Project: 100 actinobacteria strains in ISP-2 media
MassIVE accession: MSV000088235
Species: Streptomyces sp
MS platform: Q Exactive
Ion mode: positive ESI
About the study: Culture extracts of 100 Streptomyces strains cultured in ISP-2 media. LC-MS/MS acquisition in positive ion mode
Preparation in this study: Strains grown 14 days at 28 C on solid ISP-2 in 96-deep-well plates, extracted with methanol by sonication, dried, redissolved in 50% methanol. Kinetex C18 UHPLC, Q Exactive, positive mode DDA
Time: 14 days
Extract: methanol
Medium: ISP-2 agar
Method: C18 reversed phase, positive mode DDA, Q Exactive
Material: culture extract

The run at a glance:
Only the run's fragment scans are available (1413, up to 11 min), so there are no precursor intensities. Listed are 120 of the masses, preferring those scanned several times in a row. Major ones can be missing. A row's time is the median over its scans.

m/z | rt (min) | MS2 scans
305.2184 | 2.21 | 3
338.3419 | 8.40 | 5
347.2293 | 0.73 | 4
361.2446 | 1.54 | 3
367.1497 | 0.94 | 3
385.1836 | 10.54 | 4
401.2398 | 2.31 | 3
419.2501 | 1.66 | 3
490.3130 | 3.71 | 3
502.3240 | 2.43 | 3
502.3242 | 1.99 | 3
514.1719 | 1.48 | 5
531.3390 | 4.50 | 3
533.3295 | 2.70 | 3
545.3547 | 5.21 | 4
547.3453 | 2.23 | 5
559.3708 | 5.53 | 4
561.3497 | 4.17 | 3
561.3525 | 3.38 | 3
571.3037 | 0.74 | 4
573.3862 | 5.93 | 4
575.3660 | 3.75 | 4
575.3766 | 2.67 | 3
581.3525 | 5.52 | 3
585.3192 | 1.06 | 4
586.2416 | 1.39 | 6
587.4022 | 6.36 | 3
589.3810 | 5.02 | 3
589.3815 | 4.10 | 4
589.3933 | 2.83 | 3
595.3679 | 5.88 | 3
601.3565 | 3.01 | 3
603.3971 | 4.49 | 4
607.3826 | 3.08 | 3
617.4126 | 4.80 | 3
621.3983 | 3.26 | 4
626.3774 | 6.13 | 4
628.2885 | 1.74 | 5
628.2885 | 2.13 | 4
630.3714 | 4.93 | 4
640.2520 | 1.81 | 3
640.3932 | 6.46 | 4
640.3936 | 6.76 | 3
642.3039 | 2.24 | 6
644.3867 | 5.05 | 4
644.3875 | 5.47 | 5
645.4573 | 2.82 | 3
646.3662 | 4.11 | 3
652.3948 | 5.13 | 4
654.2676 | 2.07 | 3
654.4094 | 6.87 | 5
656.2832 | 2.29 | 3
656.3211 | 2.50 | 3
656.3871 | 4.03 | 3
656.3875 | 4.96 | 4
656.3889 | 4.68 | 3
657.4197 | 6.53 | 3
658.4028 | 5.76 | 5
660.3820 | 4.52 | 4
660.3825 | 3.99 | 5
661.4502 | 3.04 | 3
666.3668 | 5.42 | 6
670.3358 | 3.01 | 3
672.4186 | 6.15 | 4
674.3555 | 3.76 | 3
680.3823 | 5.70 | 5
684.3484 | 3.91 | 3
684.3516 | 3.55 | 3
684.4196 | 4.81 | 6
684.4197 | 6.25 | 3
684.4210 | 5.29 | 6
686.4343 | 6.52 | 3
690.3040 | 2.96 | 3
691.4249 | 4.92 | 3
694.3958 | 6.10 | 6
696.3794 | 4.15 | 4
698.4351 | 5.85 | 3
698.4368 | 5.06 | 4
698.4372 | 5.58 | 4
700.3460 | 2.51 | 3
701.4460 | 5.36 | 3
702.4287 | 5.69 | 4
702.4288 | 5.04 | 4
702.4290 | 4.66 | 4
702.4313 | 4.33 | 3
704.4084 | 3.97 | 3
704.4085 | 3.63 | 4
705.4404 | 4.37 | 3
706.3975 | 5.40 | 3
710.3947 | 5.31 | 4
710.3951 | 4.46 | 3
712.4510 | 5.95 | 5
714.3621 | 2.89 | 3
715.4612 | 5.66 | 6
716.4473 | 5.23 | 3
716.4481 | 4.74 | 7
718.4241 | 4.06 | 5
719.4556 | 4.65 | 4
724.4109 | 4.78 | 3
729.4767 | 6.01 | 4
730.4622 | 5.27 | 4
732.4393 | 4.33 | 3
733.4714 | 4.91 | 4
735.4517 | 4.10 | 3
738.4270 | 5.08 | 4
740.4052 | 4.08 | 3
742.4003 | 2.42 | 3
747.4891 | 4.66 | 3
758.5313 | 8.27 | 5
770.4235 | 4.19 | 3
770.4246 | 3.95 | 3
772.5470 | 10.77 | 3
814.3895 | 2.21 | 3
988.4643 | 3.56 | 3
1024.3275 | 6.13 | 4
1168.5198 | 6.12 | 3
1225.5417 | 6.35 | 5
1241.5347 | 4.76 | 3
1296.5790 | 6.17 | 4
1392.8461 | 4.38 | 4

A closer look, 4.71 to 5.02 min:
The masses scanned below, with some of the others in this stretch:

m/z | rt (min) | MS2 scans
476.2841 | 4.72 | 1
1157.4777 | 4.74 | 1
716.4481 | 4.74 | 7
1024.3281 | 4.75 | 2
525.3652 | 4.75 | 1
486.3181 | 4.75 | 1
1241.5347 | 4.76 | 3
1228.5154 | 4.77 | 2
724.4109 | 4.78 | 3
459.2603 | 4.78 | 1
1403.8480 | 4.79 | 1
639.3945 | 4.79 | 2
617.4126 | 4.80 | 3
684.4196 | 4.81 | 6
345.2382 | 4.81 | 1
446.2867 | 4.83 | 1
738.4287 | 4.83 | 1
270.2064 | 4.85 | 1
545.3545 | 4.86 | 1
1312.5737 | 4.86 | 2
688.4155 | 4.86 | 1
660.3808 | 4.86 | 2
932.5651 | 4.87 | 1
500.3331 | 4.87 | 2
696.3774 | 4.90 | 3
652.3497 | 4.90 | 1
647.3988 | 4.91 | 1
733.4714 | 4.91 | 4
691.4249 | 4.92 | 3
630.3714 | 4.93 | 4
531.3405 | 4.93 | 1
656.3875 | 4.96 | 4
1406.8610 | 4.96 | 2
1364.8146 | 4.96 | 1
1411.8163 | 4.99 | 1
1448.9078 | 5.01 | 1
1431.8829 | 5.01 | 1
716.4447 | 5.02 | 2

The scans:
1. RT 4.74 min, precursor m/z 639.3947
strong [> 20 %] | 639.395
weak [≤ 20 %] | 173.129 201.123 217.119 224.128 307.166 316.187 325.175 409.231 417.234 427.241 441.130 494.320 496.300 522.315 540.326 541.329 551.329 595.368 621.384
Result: Neutral losses: H2O to 621.384. Candidate ion formulas, none certain: C32H55N4O9+, score 0.13.

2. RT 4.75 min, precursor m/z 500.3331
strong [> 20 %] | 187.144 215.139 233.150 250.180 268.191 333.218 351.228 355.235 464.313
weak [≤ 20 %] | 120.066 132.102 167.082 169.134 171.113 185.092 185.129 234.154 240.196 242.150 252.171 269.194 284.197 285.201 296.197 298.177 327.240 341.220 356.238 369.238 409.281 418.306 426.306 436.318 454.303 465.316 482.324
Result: C25H46N3O7+; most likely C25H45N3O7 as [M+H]+. No structure assigned. (p = 0.95).
Fragment ions:
- 120.066: C4H10NO3+
- 132.102: C6H14NO2+
- 167.082: C8H11N2O2+
- 169.134: C9H17N2O+
- 171.113: C8H15N2O2+
- 185.092: C8H13N2O3+
- 187.144: C9H19N2O2+
- 215.139: C10H19N2O3+
- 233.150: C10H21N2O4+
- 240.196: C14H26NO2+
- 242.150: C11H20N3O3+
- 250.180: C15H24NO2+
- 252.171: C13H22N3O2+
- 268.191: C15H26NO3+
- 284.197: C14H26N3O3+
- 296.197: C15H26N3O3+
- 298.177: C14H24N3O4+
- 351.228: C19H31N2O4+
- 355.235: C19H33NO5+•
- 369.238: C19H33N2O5+
- 418.306: C24H40N3O3+
- 436.318: C24H42N3O4+
- 464.313: C25H42N3O5+
- 482.324: C25H44N3O6+

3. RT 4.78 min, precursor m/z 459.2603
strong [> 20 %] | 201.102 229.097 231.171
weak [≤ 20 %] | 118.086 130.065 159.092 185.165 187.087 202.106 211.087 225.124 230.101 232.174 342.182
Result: C24H35N4O5+; most likely C24H34N4O5 as [M+H]+. No structure assigned. (p = 1.00). Likely class: Carboxylic acids and derivatives.
Chance of each structure for C24H34N4O5 [M+H]+:
- CC(=O)NC(Cc1c[nH]c2ccccc12)C(=O)NC(CC(C)C)C(=O)NC(C(=O)O)C(C)C (in silico): 13%
- none of these: 87%
Fragment ions:
- 118.086: C5H12NO2+
- 130.065: C9H8N+
- 159.092: C10H11N2+
- 185.165: C10H21N2O+
- 187.087: C11H11N2O+
- 201.102: C12H13N2O+
- 225.124: C11H17N2O3+
- 229.097: C13H13N2O2+
- 231.171: C11H23N2O3+
- 342.182: C19H24N3O3+

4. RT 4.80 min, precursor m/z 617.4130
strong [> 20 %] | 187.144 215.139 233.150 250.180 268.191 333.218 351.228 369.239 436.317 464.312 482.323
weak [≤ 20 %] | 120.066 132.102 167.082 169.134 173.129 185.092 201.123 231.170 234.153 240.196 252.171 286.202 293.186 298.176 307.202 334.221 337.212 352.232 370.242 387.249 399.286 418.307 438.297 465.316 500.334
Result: Fragments with one fitting formula: 169.134 C9H17N2O+, 167.082 C8H11N2O2+, 132.102 C6H14NO2+, 120.066 C4H10NO3+.

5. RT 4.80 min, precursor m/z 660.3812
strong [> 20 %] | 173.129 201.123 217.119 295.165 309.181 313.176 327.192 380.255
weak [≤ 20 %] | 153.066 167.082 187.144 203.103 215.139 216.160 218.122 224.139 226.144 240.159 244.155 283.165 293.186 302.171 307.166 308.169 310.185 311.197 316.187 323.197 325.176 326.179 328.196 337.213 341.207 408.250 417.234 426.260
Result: C30H54N5O11+; most likely C30H53N5O11 as [M+H]+. No structure assigned. (p = 0.75).
Fragment ions:
- 153.066: C7H9N2O2+
- 167.082: C8H11N2O2+
- 173.129: C8H17N2O2+
- 187.144: C9H19N2O2+
- 203.103: C8H15N2O4+
- 215.139: C10H19N2O3+
- 216.160: C11H22NO3+
- 217.119: C9H17N2O4+
- 224.139: C11H18N3O2+
- 226.144: C12H20NO3+
- 240.159: C13H22NO3+
- 283.165: C14H23N2O4+
- 293.186: C16H25N2O3+
- 295.165: C15H23N2O4+
- 302.171: C13H24N3O5+
- 307.166: C16H23N2O4+
- 308.169: C13H26NO7+
- 309.181: C16H25N2O4+
- 311.197: C16H27N2O4+
- 313.176: C15H25N2O5+
- 316.187: C14H26N3O5+
- 323.197: C17H27N2O4+
- 325.176: C16H25N2O5+
- 327.192: C16H27N2O5+
- 337.213: C18H29N2O4+
- 341.207: C17H29N2O5+
- 380.255: C20H34N3O4+
- 408.250: C21H34N3O5+
- 426.260: C21H36N3O6+

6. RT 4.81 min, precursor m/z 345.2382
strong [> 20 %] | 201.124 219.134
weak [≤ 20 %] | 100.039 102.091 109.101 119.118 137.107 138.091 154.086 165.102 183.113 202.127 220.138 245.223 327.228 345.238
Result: C17H33N2O5+; most likely C17H32N2O5 as [M+H]+. No structure assigned. (p = 0.99). Likely class: Fatty Acyls.
Chance of each structure for C17H32N2O5 [M+H]+:
- CC(C)CCCCC(=O)N(O)CCCCCNC(=O)CCC(=O)O (in silico): 8%
- CCCCCCCC(=O)N(O)CCCCCNC(=O)CCC(=O)O (in silico): 3%
- none of these: 89%
Fragment ions:
- 100.039: C4H6NO2+
- 102.091: C5H12NO+
- 109.101: C8H13+
- 119.118: C5H15N2O+
- 154.086: C8H12NO2+
- 165.102: C9H13N2O+
- 219.134: C9H19N2O4+
- 245.223: C13H29N2O2+
- 327.228: C17H31N2O4+
- 345.238: C17H33N2O5+ precursor

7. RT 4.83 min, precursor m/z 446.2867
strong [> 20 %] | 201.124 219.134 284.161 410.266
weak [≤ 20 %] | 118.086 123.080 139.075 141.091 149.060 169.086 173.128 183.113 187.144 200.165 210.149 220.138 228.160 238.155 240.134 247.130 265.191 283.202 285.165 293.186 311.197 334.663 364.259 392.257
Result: C21H40N3O7+; most likely C21H39N3O7 as [M+H]+. No structure assigned. (p = 0.98). Likely class: Carboxylic acids and derivatives.
Chance of each structure for C21H39N3O7 [M+H]+:
- CCCCCCCC(=O)NC(C(=O)NC(C(=O)NC(C(=O)O)C(C)C)C(C)O)C(C)O (in silico): 16%
- none of these: 84%
Fragment ions:
- 118.086: C5H12NO2+
- 123.080: C8H11O+
- 169.086: C9H13O3+
- 173.128: C8H17N2O2+
- 200.165: C11H22NO2+
- 210.149: C12H20NO2+
- 219.134: C9H19N2O4+
- 228.160: C12H22NO3+
- 238.155: C12H20N3O2+
- 284.161: C13H22N3O4+
- 311.197: C16H27N2O4+
- 364.259: C20H34N3O3+
- 410.266: C21H36N3O5+

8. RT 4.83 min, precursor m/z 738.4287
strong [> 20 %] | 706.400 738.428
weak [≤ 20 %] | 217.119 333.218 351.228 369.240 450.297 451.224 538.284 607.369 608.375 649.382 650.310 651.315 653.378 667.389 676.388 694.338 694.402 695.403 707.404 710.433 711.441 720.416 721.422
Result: Tentative composition C36H60N5O11+. (p = 0.58).
Fragment ions:
- 217.119: C9H17N2O4+
- 607.369: C31H51N4O8+
- 649.382: C33H53N4O9+
- 667.389: C33H55N4O10+
- 694.402: C34H56N5O10+
- 706.400: C35H56N5O10+
- 710.433: C35H60N5O10+
- 720.416: C36H58N5O10+
- 738.428: C36H60N5O11+ precursor

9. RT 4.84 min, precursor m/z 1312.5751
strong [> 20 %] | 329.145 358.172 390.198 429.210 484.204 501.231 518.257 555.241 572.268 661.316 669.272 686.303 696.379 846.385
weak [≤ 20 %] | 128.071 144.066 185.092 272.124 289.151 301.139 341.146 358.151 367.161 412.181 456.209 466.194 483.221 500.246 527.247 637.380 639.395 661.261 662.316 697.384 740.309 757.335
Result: Fragments with one fitting formula: 144.066 C6H10NO3+.

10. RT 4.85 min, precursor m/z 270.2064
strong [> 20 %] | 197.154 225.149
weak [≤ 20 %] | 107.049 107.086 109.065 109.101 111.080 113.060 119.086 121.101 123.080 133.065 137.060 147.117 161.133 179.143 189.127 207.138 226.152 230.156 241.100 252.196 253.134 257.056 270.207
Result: Composition C15H28NO3+; not identified further. (p = 0.97).
Fragment ions:
- 107.086: C8H11+
- 109.101: C8H13+
- 123.080: C8H11O+
- 133.065: C9H9O+
- 147.117: C11H15+
- 161.133: C12H17+
- 189.127: C13H17O+
- 197.154: C12H21O2+
- 207.138: C13H19O2+
- 225.149: C13H21O3+
- 252.196: C15H26NO2+
- 270.207: C15H28NO3+ precursor

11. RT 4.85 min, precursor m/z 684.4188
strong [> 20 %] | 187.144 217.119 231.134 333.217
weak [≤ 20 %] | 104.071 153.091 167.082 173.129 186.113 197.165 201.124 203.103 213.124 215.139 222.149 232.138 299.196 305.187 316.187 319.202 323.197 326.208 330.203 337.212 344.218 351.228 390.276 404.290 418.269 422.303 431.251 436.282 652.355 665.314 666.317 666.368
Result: Tentative composition C33H58N5O10+. (p = 0.66).
Fragment ions:
- 153.091: C9H13O2+
- 167.082: C8H11N2O2+
- 173.129: C8H17N2O2+
- 187.144: C9H19N2O2+
- 197.165: C11H21N2O+
- 203.103: C8H15N2O4+
- 215.139: C10H19N2O3+
- 217.119: C9H17N2O4+
- 231.134: C10H19N2O4+
- 299.196: C15H27N2O4+
- 305.187: C17H25N2O3+
- 316.187: C14H26N3O5+
- 319.202: C18H27N2O3+
- 323.197: C17H27N2O4+
- 326.208: C16H28N3O4+
- 330.203: C15H28N3O5+
- 333.217: C19H29N2O3+
- 337.212: C18H29N2O4+
- 344.218: C16H30N3O5+
- 351.228: C19H31N2O4+
- 390.276: C22H36N3O3+
- 404.290: C23H38N3O3+
- 418.269: C23H36N3O4+
- 431.251: C19H35N4O7+
- 436.282: C23H38N3O5+

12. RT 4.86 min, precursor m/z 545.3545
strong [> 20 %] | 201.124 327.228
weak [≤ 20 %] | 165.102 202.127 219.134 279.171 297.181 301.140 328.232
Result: Tentatively CC(C)CCCCC(=O)N(O)CCCCCNC(=O)CCC(=O)N(O)CCCCCNC(=O)CCC(=O)O or a related isomer (C26H48N4O8, [M+H]+). (p = 0.68).
Chance of each structure for C26H48N4O8 [M+H]+:
- CC(C)CCCCC(=O)N(O)CCCCCNC(=O)CCC(=O)N(O)CCCCCNC(=O)CCC(=O)O: 11%
- none of these: 89%
Fragment ions:
- 165.102: C9H13N2O+
- 219.134: C9H19N2O4+
- 279.171: C15H23N2O3+
- 297.181: C15H25N2O4+
- 327.228: C17H31N2O4+

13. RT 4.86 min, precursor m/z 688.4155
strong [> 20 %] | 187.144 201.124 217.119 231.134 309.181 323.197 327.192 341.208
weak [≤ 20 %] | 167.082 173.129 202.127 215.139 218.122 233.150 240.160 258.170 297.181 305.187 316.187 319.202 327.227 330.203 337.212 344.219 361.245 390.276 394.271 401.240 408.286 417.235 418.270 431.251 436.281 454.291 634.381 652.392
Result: Tentative composition C32H58N5O11+. Another ion of the same compound would help confirm this. (p = 0.56).
Fragment ions:
- 167.082: C8H11N2O2+
- 173.129: C8H17N2O2+
- 187.144: C9H19N2O2+
- 215.139: C10H19N2O3+
- 217.119: C9H17N2O4+
- 231.134: C10H19N2O4+
- 233.150: C10H21N2O4+
- 240.160: C13H22NO3+
- 297.181: C15H25N2O4+
- 305.187: C17H25N2O3+
- 309.181: C16H25N2O4+
- 316.187: C14H26N3O5+
- 319.202: C18H27N2O3+
- 323.197: C17H27N2O4+
- 327.192: C16H27N2O5+
- 327.227: C17H31N2O4+
- 330.203: C15H28N3O5+
- 337.212: C18H29N2O4+
- 341.208: C17H29N2O5+
- 344.219: C16H30N3O5+
- 361.245: C16H33N4O5+
- 390.276: C22H36N3O3+
- 394.271: C21H36N3O4+
- 408.286: C22H38N3O4+
- 418.270: C23H36N3O4+
- 436.281: C23H38N3O5+
- 454.291: C23H40N3O6+
- 634.381: C32H52N5O8+
- 652.392: C32H54N5O9+

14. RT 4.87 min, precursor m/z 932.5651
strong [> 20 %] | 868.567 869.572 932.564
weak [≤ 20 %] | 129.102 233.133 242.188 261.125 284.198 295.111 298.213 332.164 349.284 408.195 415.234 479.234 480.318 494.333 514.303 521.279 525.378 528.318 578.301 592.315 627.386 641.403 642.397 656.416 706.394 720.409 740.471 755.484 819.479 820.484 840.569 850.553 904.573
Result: Neutral losses: CO to 904.573. Fragments with one fitting formula: 129.102 C6H13N2O+.

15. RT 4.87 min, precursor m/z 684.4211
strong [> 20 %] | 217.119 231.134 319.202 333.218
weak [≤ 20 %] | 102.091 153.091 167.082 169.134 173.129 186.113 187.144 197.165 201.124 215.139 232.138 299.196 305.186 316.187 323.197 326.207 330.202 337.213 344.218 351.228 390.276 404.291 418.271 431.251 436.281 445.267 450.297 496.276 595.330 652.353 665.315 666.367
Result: Tentative composition C33H58N5O10+. (p = 0.66).
Fragment ions:
- 102.091: C5H12NO+
- 153.091: C9H13O2+
- 167.082: C8H11N2O2+
- 169.134: C9H17N2O+
- 173.129: C8H17N2O2+
- 187.144: C9H19N2O2+
- 197.165: C11H21N2O+
- 215.139: C10H19N2O3+
- 217.119: C9H17N2O4+
- 231.134: C10H19N2O4+
- 299.196: C15H27N2O4+
- 305.186: C17H25N2O3+
- 316.187: C14H26N3O5+
- 319.202: C18H27N2O3+
- 323.197: C17H27N2O4+
- 326.207: C16H28N3O4+
- 330.202: C15H28N3O5+
- 333.218: C19H29N2O3+
- 337.213: C18H29N2O4+
- 344.218: C16H30N3O5+
- 351.228: C19H31N2O4+
- 390.276: C22H36N3O3+
- 404.291: C23H38N3O3+
- 431.251: C19H35N4O7+
- 436.281: C23H38N3O5+
- 445.267: C20H37N4O7+
- 450.297: C24H40N3O5+
- 496.276: C23H38N5O7+

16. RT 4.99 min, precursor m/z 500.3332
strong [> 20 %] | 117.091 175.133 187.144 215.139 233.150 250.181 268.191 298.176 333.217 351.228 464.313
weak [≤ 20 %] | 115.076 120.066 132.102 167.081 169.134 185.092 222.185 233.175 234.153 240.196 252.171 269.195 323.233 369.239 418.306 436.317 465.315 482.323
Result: C25H46N3O7+; most likely C25H45N3O7 as [M+H]+. No structure assigned. (p = 0.97).
Fragment ions:
- 115.076: C6H11O2+
- 117.091: C6H13O2+
- 120.066: C4H10NO3+
- 132.102: C6H14NO2+
- 167.081: C8H11N2O2+
- 169.134: C9H17N2O+
- 175.133: C9H19O3+
- 187.144: C9H19N2O2+
- 215.139: C10H19N2O3+
- 233.150: C10H21N2O4+
- 233.175: C12H25O4+
- 240.196: C14H26NO2+
- 250.181: C15H24NO2+
- 252.171: C13H22N3O2+
- 268.191: C15H26NO3+
- 298.176: C14H24N3O4+
- 351.228: C19H31N2O4+
- 369.239: C19H33N2O5+
- 464.313: C25H42N3O5+
- 482.323: C25H44N3O6+

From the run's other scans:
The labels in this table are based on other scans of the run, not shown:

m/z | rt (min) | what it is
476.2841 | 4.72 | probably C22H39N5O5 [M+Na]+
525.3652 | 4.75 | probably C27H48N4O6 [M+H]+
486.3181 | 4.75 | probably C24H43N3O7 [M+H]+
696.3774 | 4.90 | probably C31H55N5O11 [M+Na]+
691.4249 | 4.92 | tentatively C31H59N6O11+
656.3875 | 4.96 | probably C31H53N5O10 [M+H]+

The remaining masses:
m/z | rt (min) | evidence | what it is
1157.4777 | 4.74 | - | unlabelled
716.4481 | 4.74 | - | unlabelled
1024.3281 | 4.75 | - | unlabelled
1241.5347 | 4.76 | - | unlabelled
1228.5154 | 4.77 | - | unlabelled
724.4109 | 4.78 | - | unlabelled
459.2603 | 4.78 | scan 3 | probably C24H34N4O5 [M+H]+
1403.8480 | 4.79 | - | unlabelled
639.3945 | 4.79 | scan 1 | unlabelled
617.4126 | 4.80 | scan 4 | unlabelled
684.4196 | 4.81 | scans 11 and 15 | tentatively C33H58N5O10+
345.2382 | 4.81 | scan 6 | probably C17H32N2O5 [M+H]+
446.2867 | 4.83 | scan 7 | probably C21H39N3O7 [M+H]+
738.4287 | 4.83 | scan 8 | tentatively C36H60N5O11+
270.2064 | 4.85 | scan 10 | C15H28NO3+
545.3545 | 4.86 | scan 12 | tentatively CC(C)CCCCC(=O)N(O)CCCCCNC(=O)CCC(=O)N(O)CCCCCNC(=O)CCC(=O)O or an isomer, C26H48N4O8 [M+H]+
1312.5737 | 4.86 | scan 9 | unlabelled
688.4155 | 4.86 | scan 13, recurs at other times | tentatively C32H58N5O11+ (perhaps background, or a peak's tail)
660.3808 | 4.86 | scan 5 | probably C30H53N5O11 [M+H]+
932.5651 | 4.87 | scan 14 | unlabelled
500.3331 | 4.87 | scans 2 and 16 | probably C25H45N3O7 [M+H]+
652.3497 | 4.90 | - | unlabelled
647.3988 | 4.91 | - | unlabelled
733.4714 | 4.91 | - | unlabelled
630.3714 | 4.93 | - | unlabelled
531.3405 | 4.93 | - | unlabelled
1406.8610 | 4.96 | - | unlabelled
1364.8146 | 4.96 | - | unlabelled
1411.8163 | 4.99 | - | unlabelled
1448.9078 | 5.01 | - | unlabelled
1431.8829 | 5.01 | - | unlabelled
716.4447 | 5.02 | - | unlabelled